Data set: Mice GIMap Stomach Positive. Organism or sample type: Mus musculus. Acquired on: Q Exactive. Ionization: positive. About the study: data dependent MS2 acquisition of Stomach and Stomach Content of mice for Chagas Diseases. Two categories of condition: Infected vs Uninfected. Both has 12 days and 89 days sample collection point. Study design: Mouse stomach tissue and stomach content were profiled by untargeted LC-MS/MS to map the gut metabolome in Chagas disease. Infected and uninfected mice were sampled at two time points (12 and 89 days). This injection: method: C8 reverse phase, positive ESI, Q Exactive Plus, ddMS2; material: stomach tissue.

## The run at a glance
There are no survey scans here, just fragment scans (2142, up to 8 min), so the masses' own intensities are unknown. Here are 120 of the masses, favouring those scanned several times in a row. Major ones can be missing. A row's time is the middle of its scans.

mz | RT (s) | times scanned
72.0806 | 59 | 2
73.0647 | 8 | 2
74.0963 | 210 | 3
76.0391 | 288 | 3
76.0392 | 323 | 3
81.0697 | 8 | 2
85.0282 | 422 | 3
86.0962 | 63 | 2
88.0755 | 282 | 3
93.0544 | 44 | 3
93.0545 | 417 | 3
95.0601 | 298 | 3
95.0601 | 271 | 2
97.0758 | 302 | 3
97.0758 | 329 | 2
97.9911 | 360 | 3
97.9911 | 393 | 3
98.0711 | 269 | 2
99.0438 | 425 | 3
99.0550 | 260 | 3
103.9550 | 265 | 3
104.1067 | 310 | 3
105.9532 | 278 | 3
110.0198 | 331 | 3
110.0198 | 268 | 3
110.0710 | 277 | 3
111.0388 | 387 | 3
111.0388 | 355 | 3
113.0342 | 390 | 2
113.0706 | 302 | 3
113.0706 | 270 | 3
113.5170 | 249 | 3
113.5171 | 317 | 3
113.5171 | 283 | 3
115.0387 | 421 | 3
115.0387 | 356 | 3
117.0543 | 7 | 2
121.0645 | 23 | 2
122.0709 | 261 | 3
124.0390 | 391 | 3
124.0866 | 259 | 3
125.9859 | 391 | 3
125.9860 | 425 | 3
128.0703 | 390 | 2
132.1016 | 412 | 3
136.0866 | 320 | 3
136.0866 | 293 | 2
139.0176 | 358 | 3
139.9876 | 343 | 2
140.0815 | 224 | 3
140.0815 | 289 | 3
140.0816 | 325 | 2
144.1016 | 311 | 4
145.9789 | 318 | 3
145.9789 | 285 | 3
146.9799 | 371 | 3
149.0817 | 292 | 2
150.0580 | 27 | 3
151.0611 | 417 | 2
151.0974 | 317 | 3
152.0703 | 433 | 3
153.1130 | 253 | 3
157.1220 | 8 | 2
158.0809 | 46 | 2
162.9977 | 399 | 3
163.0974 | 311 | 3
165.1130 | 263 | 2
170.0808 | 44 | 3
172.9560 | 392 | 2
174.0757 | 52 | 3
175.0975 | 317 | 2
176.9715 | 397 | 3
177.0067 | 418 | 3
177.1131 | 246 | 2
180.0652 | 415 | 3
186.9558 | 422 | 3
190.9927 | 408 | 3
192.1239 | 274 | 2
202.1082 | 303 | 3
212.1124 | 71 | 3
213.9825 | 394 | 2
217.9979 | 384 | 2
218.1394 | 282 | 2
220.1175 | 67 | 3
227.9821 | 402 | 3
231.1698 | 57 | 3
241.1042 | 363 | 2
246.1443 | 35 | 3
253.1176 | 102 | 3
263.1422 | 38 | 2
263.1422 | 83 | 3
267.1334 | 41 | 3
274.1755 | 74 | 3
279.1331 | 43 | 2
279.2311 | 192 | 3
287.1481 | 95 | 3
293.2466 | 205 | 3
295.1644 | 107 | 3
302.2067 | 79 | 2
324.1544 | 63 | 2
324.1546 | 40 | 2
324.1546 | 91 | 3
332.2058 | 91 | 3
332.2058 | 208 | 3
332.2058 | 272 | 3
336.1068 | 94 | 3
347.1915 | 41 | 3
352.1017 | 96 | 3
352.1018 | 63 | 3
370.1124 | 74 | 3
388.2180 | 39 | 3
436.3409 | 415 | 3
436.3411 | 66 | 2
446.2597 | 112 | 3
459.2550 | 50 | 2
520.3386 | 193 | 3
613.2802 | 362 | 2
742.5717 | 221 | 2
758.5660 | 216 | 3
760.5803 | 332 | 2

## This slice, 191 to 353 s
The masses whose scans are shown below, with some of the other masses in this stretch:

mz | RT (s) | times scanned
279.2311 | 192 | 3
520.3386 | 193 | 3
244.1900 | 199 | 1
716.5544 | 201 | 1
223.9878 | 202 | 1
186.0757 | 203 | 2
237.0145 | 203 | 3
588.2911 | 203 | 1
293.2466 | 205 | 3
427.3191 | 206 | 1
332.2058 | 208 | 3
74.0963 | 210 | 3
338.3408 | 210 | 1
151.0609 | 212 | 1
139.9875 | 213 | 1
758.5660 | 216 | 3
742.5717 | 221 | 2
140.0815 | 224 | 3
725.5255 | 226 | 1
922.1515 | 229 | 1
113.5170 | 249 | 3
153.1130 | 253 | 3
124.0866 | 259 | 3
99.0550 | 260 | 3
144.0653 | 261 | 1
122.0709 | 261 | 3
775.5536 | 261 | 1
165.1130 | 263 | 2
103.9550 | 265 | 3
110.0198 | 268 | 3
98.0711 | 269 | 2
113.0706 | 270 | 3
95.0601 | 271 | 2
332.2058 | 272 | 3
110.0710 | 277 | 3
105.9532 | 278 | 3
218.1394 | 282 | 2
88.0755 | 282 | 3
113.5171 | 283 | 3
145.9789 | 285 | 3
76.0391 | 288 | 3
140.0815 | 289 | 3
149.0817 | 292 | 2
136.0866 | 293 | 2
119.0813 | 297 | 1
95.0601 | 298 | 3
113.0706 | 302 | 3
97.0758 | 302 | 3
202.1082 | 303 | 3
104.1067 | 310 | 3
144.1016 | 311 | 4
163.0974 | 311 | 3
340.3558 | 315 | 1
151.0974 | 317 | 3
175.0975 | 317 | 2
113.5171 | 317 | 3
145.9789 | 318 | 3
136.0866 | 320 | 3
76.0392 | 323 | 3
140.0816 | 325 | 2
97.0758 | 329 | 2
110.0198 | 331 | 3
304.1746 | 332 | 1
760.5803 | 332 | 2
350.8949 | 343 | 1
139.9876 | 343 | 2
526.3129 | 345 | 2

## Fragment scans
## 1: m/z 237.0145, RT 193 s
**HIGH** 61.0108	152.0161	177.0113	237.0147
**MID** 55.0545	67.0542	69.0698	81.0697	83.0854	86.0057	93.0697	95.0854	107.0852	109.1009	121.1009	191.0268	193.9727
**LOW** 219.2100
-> [M+H]+ of C10H8N2OS2; best candidate, uncertain: 2-(4,5-dihydro-1,3-thiazol-2-yl)-1,3-benzothiazol-6-ol, Oc1ccc2nc(C3=NCCS3)sc2c1. Confidence 0.51. Class: Benzothiazoles.
Chance of each structure for C10H8N2OS2 [M+H]+: 2-(4,5-dihydro-1,3-thiazol-2-yl)-1,3-benzothiazol-6-ol, Oc1ccc2nc(C3=NCCS3)sc2c1 0.51 | 2-(4,5-dihydro-1,3-thiazol-2-yl)-1,2-benzothiazol-3-one, O=c1c2ccccc2sn1C1=NCCS1 0.04 | 2-(4,5-dihydro-1,3-thiazol-2-yl)-1,3-benzothiazol-4-ol, Oc1cccc2sc(C3=NCCS3)nc12 0.04 | not listed 0.41
Fragment ions: 61.0108 = C2H5S+ | 86.0057 = C3H4NS+ | 152.0161 = C7H6NOS+ loss of C3H3NS | 177.0113 = C8H5N2OS+ loss of C2H4S | 191.0268 = C9H7N2OS+ loss of CH2S | 237.0147 = precursor

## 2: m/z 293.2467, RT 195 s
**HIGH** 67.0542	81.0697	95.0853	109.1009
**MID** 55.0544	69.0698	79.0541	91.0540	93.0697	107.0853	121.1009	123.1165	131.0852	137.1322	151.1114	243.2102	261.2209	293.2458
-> Ion formula C19H33O2+; adduct and structure open. Confidence 1.00.
Fragment ions: 55.0544 = C4H7+ | 67.0542 = C5H7+ | 69.0698 = C5H9+ | 79.0541 = C6H7+ | 81.0697 = C6H9+ | 91.0540 = C7H7+ | 93.0697 = C7H9+ | 95.0853 = C7H11+ | 107.0853 = C8H11+ | 109.1009 = C8H13+ | 121.1009 = C9H13+ | 123.1165 = C9H15+ | 131.0852 = C10H11+ | 137.1322 = C10H17+ | 151.1114 = C10H15O+ | 243.2102 = C18H27+ | 261.2209 = C18H29O+ loss of CH4O | 293.2458 = precursor

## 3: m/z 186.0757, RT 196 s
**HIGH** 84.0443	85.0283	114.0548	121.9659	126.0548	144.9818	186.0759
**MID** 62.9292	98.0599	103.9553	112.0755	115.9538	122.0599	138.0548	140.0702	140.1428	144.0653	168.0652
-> Ion formula probably C8H12NO4+. Confidence 0.75.
Fragment ions: 84.0443 = C4H6NO+ | 85.0283 = C4H5O2+ | 98.0599 = C5H8NO+ loss of C3H4O3 | 112.0755 = C6H10NO+ loss of C2H2O3 | 114.0548 = C5H8NO2+ loss of C3H4O2 | 122.0599 = C7H8NO+ loss of CH2O2 + H2O | 126.0548 = C6H8NO2+ loss of C2H4O2 | 138.0548 = C7H8NO2+ loss of CH4O2 | 140.0702 = C7H10NO2+ loss of CH2O2 | 144.0653 = C6H10NO3+ loss of C2H2O | 168.0652 = C8H10NO3+ loss of H2O | 186.0759 = precursor

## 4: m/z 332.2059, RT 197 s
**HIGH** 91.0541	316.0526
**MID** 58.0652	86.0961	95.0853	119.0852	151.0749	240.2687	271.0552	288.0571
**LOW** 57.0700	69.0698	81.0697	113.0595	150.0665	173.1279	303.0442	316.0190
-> Ion formula probably C16H30NO6+. This scan alone may not settle the call. Confidence 0.77.
Fragment ions: 57.0700 = C4H9+ | 58.0652 = C3H8N+ | 69.0698 = C5H9+ | 81.0697 = C6H9+ | 86.0961 = C5H12N+ | 91.0541 = C7H7+ | 95.0853 = C7H11+ | 113.0595 = C6H9O2+ | 119.0852 = C9H11+ | 151.0749 = C9H11O2+

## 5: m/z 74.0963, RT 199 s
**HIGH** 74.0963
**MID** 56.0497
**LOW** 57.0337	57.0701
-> Ion formula probably C4H12N+.

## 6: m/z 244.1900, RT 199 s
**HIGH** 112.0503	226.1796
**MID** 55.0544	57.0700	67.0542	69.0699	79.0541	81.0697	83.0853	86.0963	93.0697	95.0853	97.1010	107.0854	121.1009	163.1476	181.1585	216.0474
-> Ion C13H26NO3+, likely [M+H]+ of C13H25NO3; structure open. Confidence 0.90. Class: Fatty Acyls.
Chance of each structure for C13H25NO3 [M+H]+: 13-amino-13-oxotridecanoic acid, NC(=O)CCCCCCCCCCCC(=O)O (in silico) 0.10 | not listed 0.90
Fragment ions: 55.0544 = C4H7+ | 57.0700 = C4H9+ | 67.0542 = C5H7+ | 69.0699 = C5H9+ | 79.0541 = C6H7+ | 81.0697 = C6H9+ | 83.0853 = C6H11+ | 86.0963 = C5H12N+ | 93.0697 = C7H9+ | 95.0853 = C7H11+ | 97.1010 = C7H13+ | 107.0854 = C8H11+ | 121.1009 = C9H13+ | 163.1476 = C12H19+ | 181.1585 = C12H21O+ loss of CH5NO2 | 226.1796 = C13H24NO2+ loss of H2O

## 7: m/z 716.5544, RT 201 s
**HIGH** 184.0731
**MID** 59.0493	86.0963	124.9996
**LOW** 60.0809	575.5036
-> Level 3: PC O-32:2 | C40H78NO7P | [M+H]+.
Fragment ions: 59.0493 = C3H7O+ | 60.0809 = C3H10N+ | 86.0963 = C5H12N+ | 124.9996 = C2H6O4P+ | 184.0731 = C5H15NO4P+ | 575.5036 = C37H67O4+

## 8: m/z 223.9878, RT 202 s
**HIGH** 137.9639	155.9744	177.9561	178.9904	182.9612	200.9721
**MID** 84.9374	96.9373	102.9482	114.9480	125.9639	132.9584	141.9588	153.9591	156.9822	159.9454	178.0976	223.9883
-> Likely inorganic or metal-containing ion. Confidence 0.80.

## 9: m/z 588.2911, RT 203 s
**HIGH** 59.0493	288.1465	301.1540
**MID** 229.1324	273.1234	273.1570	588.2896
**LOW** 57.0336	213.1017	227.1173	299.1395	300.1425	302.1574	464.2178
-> Small ions: 59.0493 C3H7O+, 57.0336 C3H5O+.

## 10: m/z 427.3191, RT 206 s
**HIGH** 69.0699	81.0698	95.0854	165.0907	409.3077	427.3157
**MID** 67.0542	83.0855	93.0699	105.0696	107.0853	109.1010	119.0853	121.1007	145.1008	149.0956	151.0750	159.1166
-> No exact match. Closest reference: Calcidiol, C=C1CCC(O)CC1=CC=C1CCCC2(C)C1CCC2C(C)CCCC(C)(C)O ([M+H-H2O]+ 383.3308), shifted by +43.9898 (+CO2). (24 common, 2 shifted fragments) Ion formula C28H43O3+. The link is tentative.
Fragment ions: 67.0542 = C5H7+ | 69.0699 = C5H9+ | 81.0698 = C6H9+ | 83.0855 = C6H11+ | 93.0699 = C7H9+ | 95.0854 = C7H11+ | 105.0696 = C8H9+ | 107.0853 = C8H11+ | 109.1010 = C8H13+ | 119.0853 = C9H11+ | 121.1007 = C9H13+ | 151.0750 = C9H11O2+ | 159.1166 = C12H15+ | 165.0907 = C10H13O2+ | 409.3077 = C28H41O2+ loss of H2O | 427.3157 = precursor

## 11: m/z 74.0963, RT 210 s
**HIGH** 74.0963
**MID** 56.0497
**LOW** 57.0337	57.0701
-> Ion formula probably C4H12N+.

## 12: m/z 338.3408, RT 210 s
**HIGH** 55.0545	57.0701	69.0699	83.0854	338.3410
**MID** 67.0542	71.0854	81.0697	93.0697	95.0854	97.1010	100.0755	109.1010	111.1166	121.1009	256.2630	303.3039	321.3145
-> Ion C22H44NO+, likely [M+H]+ of C22H43NO; structure open. Confidence 0.96. Class: Fatty Acyls.
Fragment ions: 55.0545 = C4H7+ | 57.0701 = C4H9+ | 67.0542 = C5H7+ | 69.0699 = C5H9+ | 71.0854 = C5H11+ | 81.0697 = C6H9+ | 83.0854 = C6H11+ | 93.0697 = C7H9+ | 95.0854 = C7H11+ | 97.1010 = C7H13+ | 100.0755 = C5H10NO+ | 109.1010 = C8H13+ | 111.1166 = C8H15+ | 121.1009 = C9H13+ | 256.2630 = C16H34NO+ loss of C6H10 | 303.3039 = C22H39+ loss of H2O + NH3 | 321.3145 = C22H41O+ loss of NH3 | 338.3410 = precursor

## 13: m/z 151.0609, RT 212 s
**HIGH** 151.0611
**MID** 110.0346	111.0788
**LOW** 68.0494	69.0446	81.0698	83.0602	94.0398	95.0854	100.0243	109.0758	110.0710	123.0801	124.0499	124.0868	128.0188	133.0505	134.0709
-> Ion formula C6H7N4O+; adduct and structure open.

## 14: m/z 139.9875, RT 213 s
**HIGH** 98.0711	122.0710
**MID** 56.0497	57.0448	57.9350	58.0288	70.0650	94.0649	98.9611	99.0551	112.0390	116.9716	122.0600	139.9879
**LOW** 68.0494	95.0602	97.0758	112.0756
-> Unassigned.

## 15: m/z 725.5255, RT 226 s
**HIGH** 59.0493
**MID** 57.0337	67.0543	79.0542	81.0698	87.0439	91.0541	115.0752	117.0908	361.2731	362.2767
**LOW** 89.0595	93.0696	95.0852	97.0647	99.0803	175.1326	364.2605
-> Small ions: 117.0908 C6H13O2+, 115.0752 C6H11O2+, 99.0803 C6H11O+, 97.0647 C6H9O+, 95.0852 C7H11+, 93.0696 C7H9+, 91.0541 C7H7+, 89.0595 C4H9O2+, 87.0439 C4H7O2+, 81.0698 C6H9+, 79.0542 C6H7+, 67.0543 C5H7+, 59.0493 C3H7O+, 57.0337 C3H5O+.

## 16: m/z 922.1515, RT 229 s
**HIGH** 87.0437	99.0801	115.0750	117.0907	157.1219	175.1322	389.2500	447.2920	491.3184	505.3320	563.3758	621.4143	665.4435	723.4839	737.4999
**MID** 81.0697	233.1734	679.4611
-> Small ions: 157.1219 C9H17O2+, 117.0907 C6H13O2+, 115.0750 C6H11O2+, 99.0801 C6H11O+, 87.0437 C4H7O2+, 81.0697 C6H9+.

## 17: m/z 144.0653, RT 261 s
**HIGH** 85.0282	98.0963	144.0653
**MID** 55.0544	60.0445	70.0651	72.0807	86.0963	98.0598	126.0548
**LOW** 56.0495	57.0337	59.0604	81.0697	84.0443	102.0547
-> Ion formula C6H10NO3+; adduct and structure open. This scan alone may not settle the call. Confidence 0.97.
Fragment ions: 55.0544 = C4H7+ loss of C2H3NO3 | 56.0495 = C3H6N+ loss of C3H4O3 | 57.0337 = C3H5O+ loss of C3H5NO2 | 60.0445 = C2H6NO+ loss of C4H4O2 | 70.0651 = C4H8N+ loss of C2H2O3 | 72.0807 = C4H10N+ loss of C2O3 | 84.0443 = C4H6NO+ loss of C2H4O2 | 85.0282 = C4H5O2+ loss of C2H5NO | 98.0598 = C5H8NO+ loss of CH2O2 | 102.0547 = C4H8NO2+ loss of C2H2O | 126.0548 = C6H8NO2+ loss of H2O | 144.0653 = precursor

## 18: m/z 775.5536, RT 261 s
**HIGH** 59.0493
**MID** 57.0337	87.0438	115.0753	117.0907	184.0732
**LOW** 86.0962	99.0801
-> Small ions: 117.0907 C6H13O2+, 115.0753 C6H11O2+, 87.0438 C4H7O2+, 86.0962 C5H12N+, 59.0493 C3H7O+, 57.0337 C3H5O+.

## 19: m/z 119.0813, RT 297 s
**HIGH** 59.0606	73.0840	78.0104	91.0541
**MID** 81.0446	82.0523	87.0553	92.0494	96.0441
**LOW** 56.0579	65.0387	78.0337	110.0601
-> Ion formula probably C4H11N2O2+.

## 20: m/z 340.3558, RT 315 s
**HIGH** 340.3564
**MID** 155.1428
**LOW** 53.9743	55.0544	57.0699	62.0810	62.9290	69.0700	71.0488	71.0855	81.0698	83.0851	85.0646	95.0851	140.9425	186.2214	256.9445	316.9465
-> Candidate ion formulas, none certain: C22H46NO+ 0.64. Top candidate: [M+H]+ of C22H45NO. Under C22H46NO+: assigned ions: 186.2214 C12H28N+, 155.1428 C10H19O+, 95.0851 C7H11+, 85.0646 C5H9O+, 83.0851 C6H11+, 81.0698 C6H9+, 71.0855 C5H11+, 71.0488 C4H7O+, 69.0700 C5H9+, 57.0699 C4H9+, 55.0544 C4H7+.

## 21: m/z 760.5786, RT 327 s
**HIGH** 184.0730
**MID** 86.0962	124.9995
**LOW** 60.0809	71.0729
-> Small ions: 86.0962 C5H12N+, 60.0809 C3H10N+.

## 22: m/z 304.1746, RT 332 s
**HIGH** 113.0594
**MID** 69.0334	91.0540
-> [M+NH4]+ of C14H22O6; a weak lead is C=C(C)C(=O)OCCOCCOCCOC(=O)C(=C)C or something close to it. Confidence 0.52. Class: Carboxylic acids and derivatives.
Chance of each structure for C14H22O6 [M+NH4]+: C=C(C)C(=O)OCCOCCOCCOC(=O)C(=C)C 0.44 | not listed 0.56
Fragment ions: 69.0334 = C4H5O+ | 91.0540 = C7H7+ | 113.0594 = C6H9O2+

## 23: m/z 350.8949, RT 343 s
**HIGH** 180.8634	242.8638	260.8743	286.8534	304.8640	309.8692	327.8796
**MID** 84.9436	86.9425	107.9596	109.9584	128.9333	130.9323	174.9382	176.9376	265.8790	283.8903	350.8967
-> Likely inorganic or metal-containing ion. Confidence 0.80.

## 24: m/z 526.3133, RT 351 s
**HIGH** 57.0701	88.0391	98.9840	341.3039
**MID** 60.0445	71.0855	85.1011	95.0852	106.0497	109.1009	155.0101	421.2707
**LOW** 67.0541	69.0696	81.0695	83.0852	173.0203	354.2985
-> Lipid LPS 18:0 (C24H48NO9P, [M+H]+); chains and positions are not fixed. Confidence 0.95.
Fragment ions: 57.0701 = C4H9+ | 60.0445 = C2H6NO+ | 67.0541 = C5H7+ | 69.0696 = C5H9+ | 71.0855 = C5H11+ | 81.0695 = C6H9+ | 83.0852 = C6H11+ | 85.1011 = C6H13+ | 88.0391 = C3H6NO2+ | 95.0852 = C7H11+ | 98.9840 = H4O4P+ | 106.0497 = C3H8NO3+ | 109.1009 = C8H13+ | 155.0101 = C3H8O5P+ | 173.0203 = C3H10O6P+ | 341.3039 = C21H41O3+ | 354.2985 = C21H40NO3+ | 421.2707 = C21H42O6P+

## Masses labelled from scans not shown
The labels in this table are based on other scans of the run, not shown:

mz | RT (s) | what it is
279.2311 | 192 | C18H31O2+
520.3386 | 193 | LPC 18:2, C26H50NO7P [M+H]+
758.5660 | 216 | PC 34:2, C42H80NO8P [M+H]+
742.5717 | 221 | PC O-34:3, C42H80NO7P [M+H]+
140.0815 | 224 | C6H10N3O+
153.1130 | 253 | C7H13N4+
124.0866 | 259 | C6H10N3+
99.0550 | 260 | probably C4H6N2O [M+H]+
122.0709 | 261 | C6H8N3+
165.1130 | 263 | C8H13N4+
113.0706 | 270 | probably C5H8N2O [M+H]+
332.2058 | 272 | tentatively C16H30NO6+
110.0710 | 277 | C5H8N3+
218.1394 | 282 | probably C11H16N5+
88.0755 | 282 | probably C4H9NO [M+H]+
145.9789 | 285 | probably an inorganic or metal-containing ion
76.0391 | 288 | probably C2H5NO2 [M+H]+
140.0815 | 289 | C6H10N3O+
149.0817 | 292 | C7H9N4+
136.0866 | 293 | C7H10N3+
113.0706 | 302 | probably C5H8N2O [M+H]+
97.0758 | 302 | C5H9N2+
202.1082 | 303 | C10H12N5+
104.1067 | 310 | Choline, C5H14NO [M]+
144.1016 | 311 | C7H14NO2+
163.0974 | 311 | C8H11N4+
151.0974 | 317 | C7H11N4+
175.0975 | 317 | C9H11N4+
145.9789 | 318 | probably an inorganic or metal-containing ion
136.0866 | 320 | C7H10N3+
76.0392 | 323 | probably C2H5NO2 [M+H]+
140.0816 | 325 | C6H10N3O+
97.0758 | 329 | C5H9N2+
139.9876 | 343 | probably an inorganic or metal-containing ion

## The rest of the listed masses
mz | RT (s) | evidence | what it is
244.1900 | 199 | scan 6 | probably C13H25NO3 [M+H]+
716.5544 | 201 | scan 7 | PC O-32:2, C40H78NO7P [M+H]+
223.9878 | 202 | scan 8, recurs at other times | probably an inorganic or metal-containing ion (perhaps background, or a peak's tail)
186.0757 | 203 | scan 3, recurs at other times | tentatively C8H12NO4+ (perhaps background, or a peak's tail)
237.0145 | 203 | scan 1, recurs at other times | tentatively 2-(4,5-dihydro-1,3-thiazol-2-yl)-1,3-benzothiazol-6-ol, C10H8N2OS2 [M+H]+ (perhaps background, or a peak's tail)
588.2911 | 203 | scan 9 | unlabelled
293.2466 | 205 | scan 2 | C19H33O2+
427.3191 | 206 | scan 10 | C28H43O3+
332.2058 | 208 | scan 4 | tentatively C16H30NO6+
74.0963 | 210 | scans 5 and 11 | tentatively C4H12N+
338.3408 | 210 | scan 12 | probably C22H43NO [M+H]+
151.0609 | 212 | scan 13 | probably C6H7N4O+
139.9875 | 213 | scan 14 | unlabelled
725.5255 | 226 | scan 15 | unlabelled
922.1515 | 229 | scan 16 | unlabelled
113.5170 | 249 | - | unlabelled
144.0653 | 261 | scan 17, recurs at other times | probably C6H10NO3+ (perhaps background, or a peak's tail)
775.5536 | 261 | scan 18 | unlabelled
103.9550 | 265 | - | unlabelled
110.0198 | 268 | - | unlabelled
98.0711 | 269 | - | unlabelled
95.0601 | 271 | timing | probably [M+H-H2O]+ of the molecule that gives 113.0706 (C5H8N2O)
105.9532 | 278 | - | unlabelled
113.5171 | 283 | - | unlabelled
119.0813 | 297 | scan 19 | tentatively C4H11N2O2+
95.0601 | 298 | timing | probably [M+H-H2O]+ of the molecule that gives 113.0706 (C5H8N2O)
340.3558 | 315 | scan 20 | unlabelled
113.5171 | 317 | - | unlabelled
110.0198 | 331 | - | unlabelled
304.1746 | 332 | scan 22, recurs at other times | tentatively C=C(C)C(=O)OCCOCCOCCOC(=O)C(=C)C or an isomer, C14H22O6 [M+NH4]+, usually a lab contaminant (perhaps background, or a peak's tail)
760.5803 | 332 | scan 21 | unlabelled
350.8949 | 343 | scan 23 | probably an inorganic or metal-containing ion
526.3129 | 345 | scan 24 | LPS 18:0, C24H48NO9P [M+H]+

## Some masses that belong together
- At 270 s, 2 masses probably come from one molecule, C5H8N2O: 113.0706 [M+H]+ and 95.0601 [M+H-H2O]+.
- At 302 s, 2 masses probably come from one molecule, C5H8N2O: 113.0706 [M+H]+ and 95.0601 [M+H-H2O]+.